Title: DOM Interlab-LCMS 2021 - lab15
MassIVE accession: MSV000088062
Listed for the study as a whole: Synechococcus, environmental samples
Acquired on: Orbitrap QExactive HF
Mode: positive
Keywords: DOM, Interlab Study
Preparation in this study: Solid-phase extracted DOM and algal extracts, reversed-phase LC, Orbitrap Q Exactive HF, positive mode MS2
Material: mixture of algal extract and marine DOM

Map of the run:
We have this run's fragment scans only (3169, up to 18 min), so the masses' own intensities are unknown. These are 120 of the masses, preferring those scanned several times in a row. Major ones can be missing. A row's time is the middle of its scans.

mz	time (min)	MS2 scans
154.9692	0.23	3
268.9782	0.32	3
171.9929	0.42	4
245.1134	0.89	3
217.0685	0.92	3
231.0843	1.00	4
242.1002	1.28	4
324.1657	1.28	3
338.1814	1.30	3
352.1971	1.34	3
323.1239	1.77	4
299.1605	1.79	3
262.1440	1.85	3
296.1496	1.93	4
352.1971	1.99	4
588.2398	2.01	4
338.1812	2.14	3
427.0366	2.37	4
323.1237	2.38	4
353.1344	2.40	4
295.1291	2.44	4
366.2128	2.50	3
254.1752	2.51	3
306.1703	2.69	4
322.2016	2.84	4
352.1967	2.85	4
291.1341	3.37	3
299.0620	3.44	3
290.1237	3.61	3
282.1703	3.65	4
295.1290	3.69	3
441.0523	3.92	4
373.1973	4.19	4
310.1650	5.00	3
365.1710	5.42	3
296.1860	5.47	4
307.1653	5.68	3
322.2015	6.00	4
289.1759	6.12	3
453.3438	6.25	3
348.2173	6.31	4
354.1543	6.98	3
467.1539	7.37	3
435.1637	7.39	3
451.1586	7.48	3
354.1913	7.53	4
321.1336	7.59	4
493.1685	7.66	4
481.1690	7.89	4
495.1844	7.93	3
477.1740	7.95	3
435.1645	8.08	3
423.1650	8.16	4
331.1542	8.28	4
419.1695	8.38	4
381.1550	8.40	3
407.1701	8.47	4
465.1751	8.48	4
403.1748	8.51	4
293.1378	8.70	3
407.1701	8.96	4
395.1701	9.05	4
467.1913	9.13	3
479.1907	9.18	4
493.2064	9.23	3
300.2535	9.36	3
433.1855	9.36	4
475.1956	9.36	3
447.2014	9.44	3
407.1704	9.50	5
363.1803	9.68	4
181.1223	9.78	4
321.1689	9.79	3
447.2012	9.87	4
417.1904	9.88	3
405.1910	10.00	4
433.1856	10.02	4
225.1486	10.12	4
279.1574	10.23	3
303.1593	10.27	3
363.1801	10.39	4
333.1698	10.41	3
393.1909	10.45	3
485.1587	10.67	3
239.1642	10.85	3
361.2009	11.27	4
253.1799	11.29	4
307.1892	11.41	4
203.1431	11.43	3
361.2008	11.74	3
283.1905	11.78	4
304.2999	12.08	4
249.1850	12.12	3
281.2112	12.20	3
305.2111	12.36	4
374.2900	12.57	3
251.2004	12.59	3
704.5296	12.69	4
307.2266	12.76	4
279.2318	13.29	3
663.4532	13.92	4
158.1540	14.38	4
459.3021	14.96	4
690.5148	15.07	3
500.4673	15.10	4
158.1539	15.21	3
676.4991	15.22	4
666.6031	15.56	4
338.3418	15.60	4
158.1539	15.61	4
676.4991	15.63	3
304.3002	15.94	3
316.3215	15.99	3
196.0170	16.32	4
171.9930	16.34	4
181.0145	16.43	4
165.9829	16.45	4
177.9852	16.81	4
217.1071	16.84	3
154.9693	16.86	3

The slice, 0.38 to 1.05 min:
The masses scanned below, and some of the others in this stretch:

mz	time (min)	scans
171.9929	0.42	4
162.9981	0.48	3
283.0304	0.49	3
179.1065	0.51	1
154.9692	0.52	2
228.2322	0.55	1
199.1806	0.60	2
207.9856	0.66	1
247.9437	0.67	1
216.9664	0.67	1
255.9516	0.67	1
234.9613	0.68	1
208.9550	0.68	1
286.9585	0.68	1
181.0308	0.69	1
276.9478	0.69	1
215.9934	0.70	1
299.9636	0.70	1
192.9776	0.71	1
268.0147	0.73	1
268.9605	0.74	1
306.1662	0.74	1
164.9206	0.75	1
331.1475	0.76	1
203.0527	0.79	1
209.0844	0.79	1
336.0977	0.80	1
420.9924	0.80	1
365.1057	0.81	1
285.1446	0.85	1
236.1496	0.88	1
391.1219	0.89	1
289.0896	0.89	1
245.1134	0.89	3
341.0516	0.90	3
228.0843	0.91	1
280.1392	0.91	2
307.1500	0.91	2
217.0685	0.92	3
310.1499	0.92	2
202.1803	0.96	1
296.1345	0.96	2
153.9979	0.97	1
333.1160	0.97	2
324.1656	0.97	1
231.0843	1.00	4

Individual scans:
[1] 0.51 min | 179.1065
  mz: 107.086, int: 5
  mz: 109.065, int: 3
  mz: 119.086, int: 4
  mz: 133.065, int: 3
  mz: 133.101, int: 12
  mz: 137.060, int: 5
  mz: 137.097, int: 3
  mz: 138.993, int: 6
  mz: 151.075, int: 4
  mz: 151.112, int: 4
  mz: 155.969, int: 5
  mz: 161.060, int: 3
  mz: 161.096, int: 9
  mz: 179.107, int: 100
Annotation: Likely formula C11H14O2 ([M+H]+, ion C11H15O2+).
Assigned peaks: 107.086 C8H11+ loss of C3H4O2; 109.065 C7H9O+ loss of C4H6O; 119.086 C9H11+ loss of C2H4O2; 133.065 C9H9O+ loss of C2H6O; 133.101 C10H13+ loss of CH2O2; 137.060 C8H9O2+ loss of C3H6; 137.097 C9H13O+ loss of C2H2O; 151.075 C9H11O2+ loss of C2H4; 151.112 C10H15O+ loss of CO; 161.096 C11H13O+ loss of H2O; 179.107 C11H15O2+ (precursor)

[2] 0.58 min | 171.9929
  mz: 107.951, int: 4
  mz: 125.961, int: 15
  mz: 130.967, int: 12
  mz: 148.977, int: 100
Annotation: Likely inorganic or metal-containing ion.

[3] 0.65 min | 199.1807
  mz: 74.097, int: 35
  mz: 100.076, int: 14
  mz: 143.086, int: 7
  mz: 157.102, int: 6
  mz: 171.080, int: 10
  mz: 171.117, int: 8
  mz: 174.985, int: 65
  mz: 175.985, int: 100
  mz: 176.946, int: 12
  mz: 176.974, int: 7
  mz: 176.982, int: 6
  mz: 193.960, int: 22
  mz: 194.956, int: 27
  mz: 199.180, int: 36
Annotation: Best ion formula, uncertain: C11H23N2O+. A better scan would help confirm this.

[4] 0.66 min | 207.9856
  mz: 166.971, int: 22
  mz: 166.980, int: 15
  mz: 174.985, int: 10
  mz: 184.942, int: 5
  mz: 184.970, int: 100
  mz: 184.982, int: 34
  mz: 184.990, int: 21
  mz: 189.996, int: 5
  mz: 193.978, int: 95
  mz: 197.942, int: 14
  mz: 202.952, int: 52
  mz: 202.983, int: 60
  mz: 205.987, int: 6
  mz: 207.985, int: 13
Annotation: Likely inorganic or metal-containing ion.

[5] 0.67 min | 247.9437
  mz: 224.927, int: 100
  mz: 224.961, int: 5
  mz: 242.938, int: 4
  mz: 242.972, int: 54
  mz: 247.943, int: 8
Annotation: Likely inorganic or metal-containing ion.

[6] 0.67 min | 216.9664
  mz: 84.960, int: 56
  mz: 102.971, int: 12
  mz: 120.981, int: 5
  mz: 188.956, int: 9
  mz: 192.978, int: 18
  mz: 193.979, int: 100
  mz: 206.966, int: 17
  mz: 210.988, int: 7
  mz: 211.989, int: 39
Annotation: Likely inorganic or metal-containing ion.

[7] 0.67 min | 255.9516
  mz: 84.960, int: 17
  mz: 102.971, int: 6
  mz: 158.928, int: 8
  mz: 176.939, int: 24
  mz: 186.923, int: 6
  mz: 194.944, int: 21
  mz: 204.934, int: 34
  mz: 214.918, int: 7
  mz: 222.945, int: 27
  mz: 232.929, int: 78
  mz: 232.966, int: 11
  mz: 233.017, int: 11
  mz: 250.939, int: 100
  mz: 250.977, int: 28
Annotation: Likely inorganic or metal-containing ion.

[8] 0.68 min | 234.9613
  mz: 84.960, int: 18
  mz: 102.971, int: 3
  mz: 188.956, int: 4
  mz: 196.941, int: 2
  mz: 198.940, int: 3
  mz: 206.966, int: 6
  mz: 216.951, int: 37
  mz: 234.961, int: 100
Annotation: Likely inorganic or metal-containing ion.

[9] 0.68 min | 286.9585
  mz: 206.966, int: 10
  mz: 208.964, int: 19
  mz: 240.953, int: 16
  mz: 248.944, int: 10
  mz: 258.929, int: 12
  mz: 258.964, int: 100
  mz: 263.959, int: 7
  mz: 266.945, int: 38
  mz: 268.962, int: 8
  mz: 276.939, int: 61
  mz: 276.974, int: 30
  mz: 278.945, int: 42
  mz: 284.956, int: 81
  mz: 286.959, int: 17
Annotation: Likely inorganic or metal-containing ion.

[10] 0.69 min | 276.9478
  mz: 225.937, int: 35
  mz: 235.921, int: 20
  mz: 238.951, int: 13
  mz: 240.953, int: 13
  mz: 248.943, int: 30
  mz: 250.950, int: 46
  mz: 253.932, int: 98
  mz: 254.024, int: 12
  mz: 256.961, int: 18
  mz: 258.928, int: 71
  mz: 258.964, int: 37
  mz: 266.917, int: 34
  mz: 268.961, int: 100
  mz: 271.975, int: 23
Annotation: Likely inorganic or metal-containing ion.

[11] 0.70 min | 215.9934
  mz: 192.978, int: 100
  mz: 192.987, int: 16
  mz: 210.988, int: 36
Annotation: Likely inorganic or metal-containing ion.

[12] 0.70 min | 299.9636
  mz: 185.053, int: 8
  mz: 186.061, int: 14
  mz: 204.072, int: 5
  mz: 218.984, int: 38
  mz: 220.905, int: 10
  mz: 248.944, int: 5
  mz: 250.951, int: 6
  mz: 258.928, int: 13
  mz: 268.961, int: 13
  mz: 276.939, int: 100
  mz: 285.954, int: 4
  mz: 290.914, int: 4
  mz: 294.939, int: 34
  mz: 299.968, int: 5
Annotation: Likely inorganic or metal-containing ion.

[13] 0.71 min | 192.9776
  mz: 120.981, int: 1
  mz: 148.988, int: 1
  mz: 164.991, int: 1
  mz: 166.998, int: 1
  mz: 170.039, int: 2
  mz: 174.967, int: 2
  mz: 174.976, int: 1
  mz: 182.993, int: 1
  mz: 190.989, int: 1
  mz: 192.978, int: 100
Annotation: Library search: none. No confident formula. Neutral losses: H2O to 174.967, CO2 to 148.988.

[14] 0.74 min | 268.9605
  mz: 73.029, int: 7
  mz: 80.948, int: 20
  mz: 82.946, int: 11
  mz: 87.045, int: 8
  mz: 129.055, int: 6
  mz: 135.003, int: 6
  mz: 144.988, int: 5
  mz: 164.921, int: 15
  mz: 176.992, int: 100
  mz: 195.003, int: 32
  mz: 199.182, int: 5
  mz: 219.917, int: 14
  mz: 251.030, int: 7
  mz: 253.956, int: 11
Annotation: Likely inorganic or metal-containing ion.

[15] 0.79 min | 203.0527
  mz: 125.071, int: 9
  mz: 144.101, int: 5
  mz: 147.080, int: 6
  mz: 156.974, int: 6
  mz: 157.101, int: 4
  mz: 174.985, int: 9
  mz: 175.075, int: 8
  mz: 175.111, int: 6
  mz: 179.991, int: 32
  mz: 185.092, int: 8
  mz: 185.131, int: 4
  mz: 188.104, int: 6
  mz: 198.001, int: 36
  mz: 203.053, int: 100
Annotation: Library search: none. No confident formula.

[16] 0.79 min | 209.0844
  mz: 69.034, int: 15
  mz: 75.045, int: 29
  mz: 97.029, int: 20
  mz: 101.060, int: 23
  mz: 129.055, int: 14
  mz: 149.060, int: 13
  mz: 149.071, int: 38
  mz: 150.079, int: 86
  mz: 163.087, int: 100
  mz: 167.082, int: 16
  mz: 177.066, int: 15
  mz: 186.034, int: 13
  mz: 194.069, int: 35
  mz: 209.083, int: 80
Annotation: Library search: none. No confident formula. By mass alone: 101.060 C5H9O2+.

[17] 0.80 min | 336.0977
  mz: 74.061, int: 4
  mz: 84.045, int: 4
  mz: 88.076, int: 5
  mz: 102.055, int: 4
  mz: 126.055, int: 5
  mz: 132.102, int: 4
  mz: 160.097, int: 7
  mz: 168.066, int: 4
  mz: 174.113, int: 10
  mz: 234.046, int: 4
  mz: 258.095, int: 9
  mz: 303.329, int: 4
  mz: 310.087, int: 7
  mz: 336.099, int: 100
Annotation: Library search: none. No confident formula. By mass alone: 174.113 C8H16NO3+, 168.066 C8H10NO3+, 160.097 C7H14NO3+, 132.102 C6H14NO2+, 126.055 C6H8NO2+, 102.055 C4H8NO2+, 88.076 C4H10NO+, 84.045 C4H6NO+, 74.061 C3H8NO+. Possible markers: 84.045 (glutamate or glutamine fragment).

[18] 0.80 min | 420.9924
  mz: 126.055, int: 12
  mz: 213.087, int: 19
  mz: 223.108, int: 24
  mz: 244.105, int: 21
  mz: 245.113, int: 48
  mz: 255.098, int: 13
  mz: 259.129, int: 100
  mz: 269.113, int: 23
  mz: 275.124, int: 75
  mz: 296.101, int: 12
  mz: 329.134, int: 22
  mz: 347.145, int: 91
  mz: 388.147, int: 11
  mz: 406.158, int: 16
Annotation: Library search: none. No confident formula. By mass alone: 126.055 C6H8NO2+.

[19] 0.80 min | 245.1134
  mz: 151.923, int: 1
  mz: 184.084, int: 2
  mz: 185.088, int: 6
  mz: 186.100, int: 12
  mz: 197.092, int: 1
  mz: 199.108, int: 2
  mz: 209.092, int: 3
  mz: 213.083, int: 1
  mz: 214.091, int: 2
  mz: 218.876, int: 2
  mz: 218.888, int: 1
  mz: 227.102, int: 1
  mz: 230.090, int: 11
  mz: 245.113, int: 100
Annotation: [M+H]+ of C10H16N2O5, probably Palythine, COC1=C(NCC(=O)O)CC(O)(CO)CC1=N.
Assigned peaks: 184.084 C8H12N2O3+•; 197.092 C9H13N2O3+ loss of CH4O2; 199.108 C9H15N2O3+ loss of CH2O2; 209.092 C10H13N2O3+ loss of 2 H2O; 227.102 C10H15N2O4+ loss of H2O; 230.090 C9H14N2O5+•; 245.113 C10H17N2O5+ (precursor)
Candidates for C10H16N2O5 [M+H]+, with the chance of each: Palythine, COC1=C(NCC(=O)O)CC(O)(CO)CC1=N: 0.73; not listed: 0.27

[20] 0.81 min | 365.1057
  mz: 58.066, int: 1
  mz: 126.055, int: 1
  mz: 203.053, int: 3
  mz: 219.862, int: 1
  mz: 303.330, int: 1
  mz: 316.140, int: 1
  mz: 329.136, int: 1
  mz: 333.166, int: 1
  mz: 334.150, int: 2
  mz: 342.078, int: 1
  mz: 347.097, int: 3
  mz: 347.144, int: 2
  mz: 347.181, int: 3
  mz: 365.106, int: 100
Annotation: Best ion formula, uncertain: C12H22NaO11+.

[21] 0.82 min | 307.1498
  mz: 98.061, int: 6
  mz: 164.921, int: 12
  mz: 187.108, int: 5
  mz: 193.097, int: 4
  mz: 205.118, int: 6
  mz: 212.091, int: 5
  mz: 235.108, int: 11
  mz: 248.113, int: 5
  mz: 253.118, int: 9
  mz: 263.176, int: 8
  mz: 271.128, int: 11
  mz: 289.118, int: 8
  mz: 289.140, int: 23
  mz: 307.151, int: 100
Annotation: Best ion formula, uncertain: C12H23N2O7+.
Assigned peaks: 98.061 C5H8NO+; 187.108 C8H15N2O3+; 193.097 C10H13N2O2+; 205.118 C8H17N2O4+; 235.108 C12H15N2O3+; 248.113 C10H18NO6+ loss of C2H5NO; 253.118 C12H17N2O4+ loss of 3 H2O; 289.140 C12H21N2O6+ loss of H2O; 307.151 C12H23N2O7+ (precursor)

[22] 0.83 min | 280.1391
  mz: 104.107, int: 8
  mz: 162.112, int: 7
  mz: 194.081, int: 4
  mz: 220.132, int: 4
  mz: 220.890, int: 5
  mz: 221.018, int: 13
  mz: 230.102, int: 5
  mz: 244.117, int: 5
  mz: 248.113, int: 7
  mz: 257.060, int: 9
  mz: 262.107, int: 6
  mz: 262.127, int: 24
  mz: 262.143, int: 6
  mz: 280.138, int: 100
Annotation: The ion is C11H22NO7+. A better scan would help confirm this.

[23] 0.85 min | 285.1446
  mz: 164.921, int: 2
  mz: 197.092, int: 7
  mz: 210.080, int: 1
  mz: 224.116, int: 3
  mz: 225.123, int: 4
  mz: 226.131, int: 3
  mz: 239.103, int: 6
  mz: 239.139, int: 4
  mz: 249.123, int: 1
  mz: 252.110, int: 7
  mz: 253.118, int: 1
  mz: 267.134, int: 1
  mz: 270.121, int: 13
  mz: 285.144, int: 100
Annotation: [M+H]+ of C13H20N2O5, probably Palythene, CC=CNC1=C(OC)C(=NCC(=O)O)CC(O)(CO)C1.
Assigned peaks: 197.092 C9H13N2O3+ loss of C4H8O2; 224.116 C11H16N2O3+•; 225.123 C11H17N2O3+ from *N=C1CC(O)(CO)CC(NC=CC)=C1OC; 226.131 C11H18N2O3+•; 239.103 C11H15N2O4+ loss of C2H6O; 239.139 C12H19N2O3+ loss of CH2O2; 252.110 C12H16N2O4+•; 267.134 C13H19N2O4+ loss of H2O; 270.121 C12H18N2O5+•; 285.144 C13H21N2O5+ (precursor)
Candidates for C13H20N2O5 [M+H]+, with the chance of each: Palythene, CC=CNC1=C(OC)C(=NCC(=O)O)CC(O)(CO)C1: 0.76; not listed: 0.24

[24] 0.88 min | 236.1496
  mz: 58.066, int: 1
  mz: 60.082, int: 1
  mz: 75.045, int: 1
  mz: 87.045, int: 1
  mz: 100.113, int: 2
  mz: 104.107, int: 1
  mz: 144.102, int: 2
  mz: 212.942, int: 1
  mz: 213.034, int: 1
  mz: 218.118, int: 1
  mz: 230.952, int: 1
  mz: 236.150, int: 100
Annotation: Best ion formula, uncertain: C10H22NO5+. This spectrum alone may not be enough to confirm it.
Assigned peaks: 58.066 C3H8N+; 60.082 C3H10N+; 75.045 C3H7O2+; 87.045 C4H7O2+; 100.113 C6H14N+; 104.107 C5H14NO+; 144.102 C7H14NO2+ loss of C3H8O3; 236.150 C10H22NO5+ (precursor)

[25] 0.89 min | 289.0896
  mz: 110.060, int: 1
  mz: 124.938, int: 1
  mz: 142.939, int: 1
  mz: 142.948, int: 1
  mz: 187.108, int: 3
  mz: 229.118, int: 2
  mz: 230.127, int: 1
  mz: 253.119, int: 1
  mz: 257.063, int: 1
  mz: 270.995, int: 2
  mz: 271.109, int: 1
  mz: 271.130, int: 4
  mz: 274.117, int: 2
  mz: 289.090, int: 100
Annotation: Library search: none. No confident formula. Neutral losses: CH4O to 257.063. By mass alone: 110.060 C6H8NO+.

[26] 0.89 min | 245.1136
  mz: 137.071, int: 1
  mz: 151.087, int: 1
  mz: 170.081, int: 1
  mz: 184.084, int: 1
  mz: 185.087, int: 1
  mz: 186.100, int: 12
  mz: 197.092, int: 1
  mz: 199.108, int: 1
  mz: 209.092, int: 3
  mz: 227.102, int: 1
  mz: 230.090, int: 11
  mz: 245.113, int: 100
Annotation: [M+H]+ of C10H16N2O5, probably Palythine, COC1=C(NCC(=O)O)CC(O)(CO)CC1=N.
Assigned peaks: 137.071 C7H9N2O+; 151.087 C8H11N2O+ loss of C2H6O4; 170.081 C8H12NO3+ from *C1=C(OC)C(=N)CC(O)(CO)C1; 197.092 C9H13N2O3+ loss of CH4O2; 199.108 C9H15N2O3+ loss of CH2O2; 209.092 C10H13N2O3+ loss of 2 H2O; 227.102 C10H15N2O4+ loss of H2O; 230.090 C9H14N2O5+•; 245.113 C10H17N2O5+ (precursor)
Candidates for C10H16N2O5 [M+H]+, with the chance of each: Palythine, COC1=C(NCC(=O)O)CC(O)(CO)CC1=N: 0.79; not listed: 0.21

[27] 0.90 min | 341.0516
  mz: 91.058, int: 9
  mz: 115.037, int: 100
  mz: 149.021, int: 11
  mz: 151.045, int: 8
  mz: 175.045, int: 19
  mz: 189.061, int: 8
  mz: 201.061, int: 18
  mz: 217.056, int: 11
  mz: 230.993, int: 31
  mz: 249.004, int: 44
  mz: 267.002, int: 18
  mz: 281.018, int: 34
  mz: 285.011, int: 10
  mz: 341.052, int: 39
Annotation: Best ion formula, uncertain: C9H18NaO10S+.
Assigned peaks: 91.058 C4H11S+; 115.037 C3H8NaO3+; 201.061 C5H13O8+; 217.056 C5H13O9+; 249.004 C6H10NaO7S+ loss of C3H8O3; 341.052 C9H18NaO10S+ (precursor)

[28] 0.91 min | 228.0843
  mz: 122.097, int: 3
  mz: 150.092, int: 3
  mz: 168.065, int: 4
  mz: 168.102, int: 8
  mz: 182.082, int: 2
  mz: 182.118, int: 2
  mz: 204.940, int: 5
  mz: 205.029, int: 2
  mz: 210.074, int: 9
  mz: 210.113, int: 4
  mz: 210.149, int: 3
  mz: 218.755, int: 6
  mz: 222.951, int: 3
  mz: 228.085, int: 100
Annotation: Best ion formula, uncertain: C8H15NNaO5+. This spectrum alone may not be enough to confirm it.

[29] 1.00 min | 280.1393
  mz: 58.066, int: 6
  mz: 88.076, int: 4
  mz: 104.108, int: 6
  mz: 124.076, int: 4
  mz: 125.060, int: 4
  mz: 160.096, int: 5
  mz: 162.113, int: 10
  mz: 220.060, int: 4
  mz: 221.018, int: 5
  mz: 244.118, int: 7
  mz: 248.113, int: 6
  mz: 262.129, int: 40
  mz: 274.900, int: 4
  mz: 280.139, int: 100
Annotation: Best ion formula, uncertain: C11H22NO7+.
Assigned peaks: 58.066 C3H8N+; 88.076 C4H10NO+; 104.108 C5H14NO+; 124.076 C7H10NO+; 125.060 C7H9O2+; 160.096 C7H14NO3+; 162.113 C7H16NO3+; 244.118 C11H18NO5+ loss of 2 H2O; 248.113 C10H18NO6+ loss of CH4O; 262.129 C11H20NO6+ loss of H2O; 280.139 C11H22NO7+ (precursor)
Candidates for C11H21NO7 [M+H]+, with the chance of each: CC(=O)NC1C(O)CC(C)(O)OC1C(O)C(O)CO: 0.04; O=CC(NCCCCC(=O)O)C(O)C(O)C(O)CO: 0.03; N-(1-deoxy-fructopyranos-1-yl)-valine betaine, CC(C)C(NCC1(O)OCC(O)C(O)C1O)C(=O)O: 0.03; not listed: 0.90

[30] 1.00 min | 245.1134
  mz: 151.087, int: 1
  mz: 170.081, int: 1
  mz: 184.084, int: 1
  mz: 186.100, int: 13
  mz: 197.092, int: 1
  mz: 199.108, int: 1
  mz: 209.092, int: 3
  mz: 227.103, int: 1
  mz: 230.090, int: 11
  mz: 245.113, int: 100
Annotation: [M+H]+ of C10H16N2O5, probably Palythine, COC1=C(NCC(=O)O)CC(O)(CO)CC1=N. Likely class: Carboxylic acids and derivatives.
Assigned peaks: 151.087 C8H11N2O+ loss of C2H6O4; 170.081 C8H12NO3+ from *C1=C(OC)C(=N)CC(O)(CO)C1; 197.092 C9H13N2O3+ loss of CH4O2; 199.108 C9H15N2O3+ loss of CH2O2; 209.092 C10H13N2O3+ loss of 2 H2O; 227.103 C10H15N2O4+ loss of H2O; 230.090 C9H14N2O5+•; 245.113 C10H17N2O5+ (precursor)
Candidates for C10H16N2O5 [M+H]+, with the chance of each: Palythine, COC1=C(NCC(=O)O)CC(O)(CO)CC1=N: 0.79; not listed: 0.21

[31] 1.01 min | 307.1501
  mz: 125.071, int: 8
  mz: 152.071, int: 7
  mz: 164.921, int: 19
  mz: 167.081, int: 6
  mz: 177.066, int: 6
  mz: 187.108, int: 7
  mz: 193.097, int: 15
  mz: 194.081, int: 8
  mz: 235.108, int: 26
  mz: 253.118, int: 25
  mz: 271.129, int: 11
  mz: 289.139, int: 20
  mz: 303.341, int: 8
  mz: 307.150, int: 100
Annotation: Likely formula C12H22N2O7 ([M+H]+, ion C12H23N2O7+).
Assigned peaks: 125.071 C6H9N2O+; 152.071 C8H10NO2+; 167.081 C8H11N2O2+; 177.066 C9H9N2O2+; 187.108 C8H15N2O3+; 193.097 C10H13N2O2+; 194.081 C10H12NO3+; 235.108 C12H15N2O3+; 253.118 C12H17N2O4+ loss of 3 H2O; 271.129 C12H19N2O5+ loss of 2 H2O; 307.150 C12H23N2O7+ (precursor)

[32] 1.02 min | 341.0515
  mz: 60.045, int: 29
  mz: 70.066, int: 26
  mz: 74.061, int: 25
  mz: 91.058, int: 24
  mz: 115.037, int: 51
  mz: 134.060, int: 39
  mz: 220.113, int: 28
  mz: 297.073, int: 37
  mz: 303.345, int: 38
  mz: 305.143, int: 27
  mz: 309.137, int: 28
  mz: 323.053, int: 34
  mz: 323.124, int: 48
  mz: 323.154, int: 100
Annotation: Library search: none. No confident formula.

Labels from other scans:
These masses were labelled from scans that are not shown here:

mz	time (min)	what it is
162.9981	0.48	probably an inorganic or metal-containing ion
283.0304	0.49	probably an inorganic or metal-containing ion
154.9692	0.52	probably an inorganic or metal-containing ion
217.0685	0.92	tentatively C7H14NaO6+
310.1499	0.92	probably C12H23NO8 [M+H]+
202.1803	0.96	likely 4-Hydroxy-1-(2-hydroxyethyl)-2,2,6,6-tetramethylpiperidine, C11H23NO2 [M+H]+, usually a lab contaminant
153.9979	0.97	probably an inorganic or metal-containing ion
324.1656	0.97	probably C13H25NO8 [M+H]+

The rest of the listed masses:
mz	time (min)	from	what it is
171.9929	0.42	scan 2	probably an inorganic or metal-containing ion
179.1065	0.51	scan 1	probably C11H14O2 [M+H]+
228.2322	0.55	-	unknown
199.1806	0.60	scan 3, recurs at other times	tentatively C11H23N2O+ (perhaps background, or a peak's tail)
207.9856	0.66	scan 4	probably an inorganic or metal-containing ion
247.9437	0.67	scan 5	probably an inorganic or metal-containing ion
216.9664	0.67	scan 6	probably an inorganic or metal-containing ion
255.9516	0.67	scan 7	probably an inorganic or metal-containing ion
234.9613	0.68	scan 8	probably an inorganic or metal-containing ion
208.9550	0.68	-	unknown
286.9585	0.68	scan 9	probably an inorganic or metal-containing ion
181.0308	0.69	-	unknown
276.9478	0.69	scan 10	probably an inorganic or metal-containing ion
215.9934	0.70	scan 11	probably an inorganic or metal-containing ion
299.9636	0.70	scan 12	probably an inorganic or metal-containing ion
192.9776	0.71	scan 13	unknown
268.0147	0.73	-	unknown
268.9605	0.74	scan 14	probably an inorganic or metal-containing ion
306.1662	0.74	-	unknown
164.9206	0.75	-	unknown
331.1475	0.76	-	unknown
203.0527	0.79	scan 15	unknown
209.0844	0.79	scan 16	unknown
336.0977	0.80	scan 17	unknown
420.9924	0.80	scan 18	unknown
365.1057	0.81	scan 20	tentatively C12H22NaO11+
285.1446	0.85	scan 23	likely Palythene, C13H20N2O5 [M+H]+
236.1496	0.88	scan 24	tentatively C10H22NO5+
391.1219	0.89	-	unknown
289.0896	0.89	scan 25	unknown
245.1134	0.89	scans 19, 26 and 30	likely Palythine, C10H16N2O5 [M+H]+
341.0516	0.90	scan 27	tentatively C9H18NaO10S+
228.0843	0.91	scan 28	tentatively C8H15NNaO5+
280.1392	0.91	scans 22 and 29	probably C11H22NO7+
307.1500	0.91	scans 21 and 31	probably C12H22N2O7 [M+H]+
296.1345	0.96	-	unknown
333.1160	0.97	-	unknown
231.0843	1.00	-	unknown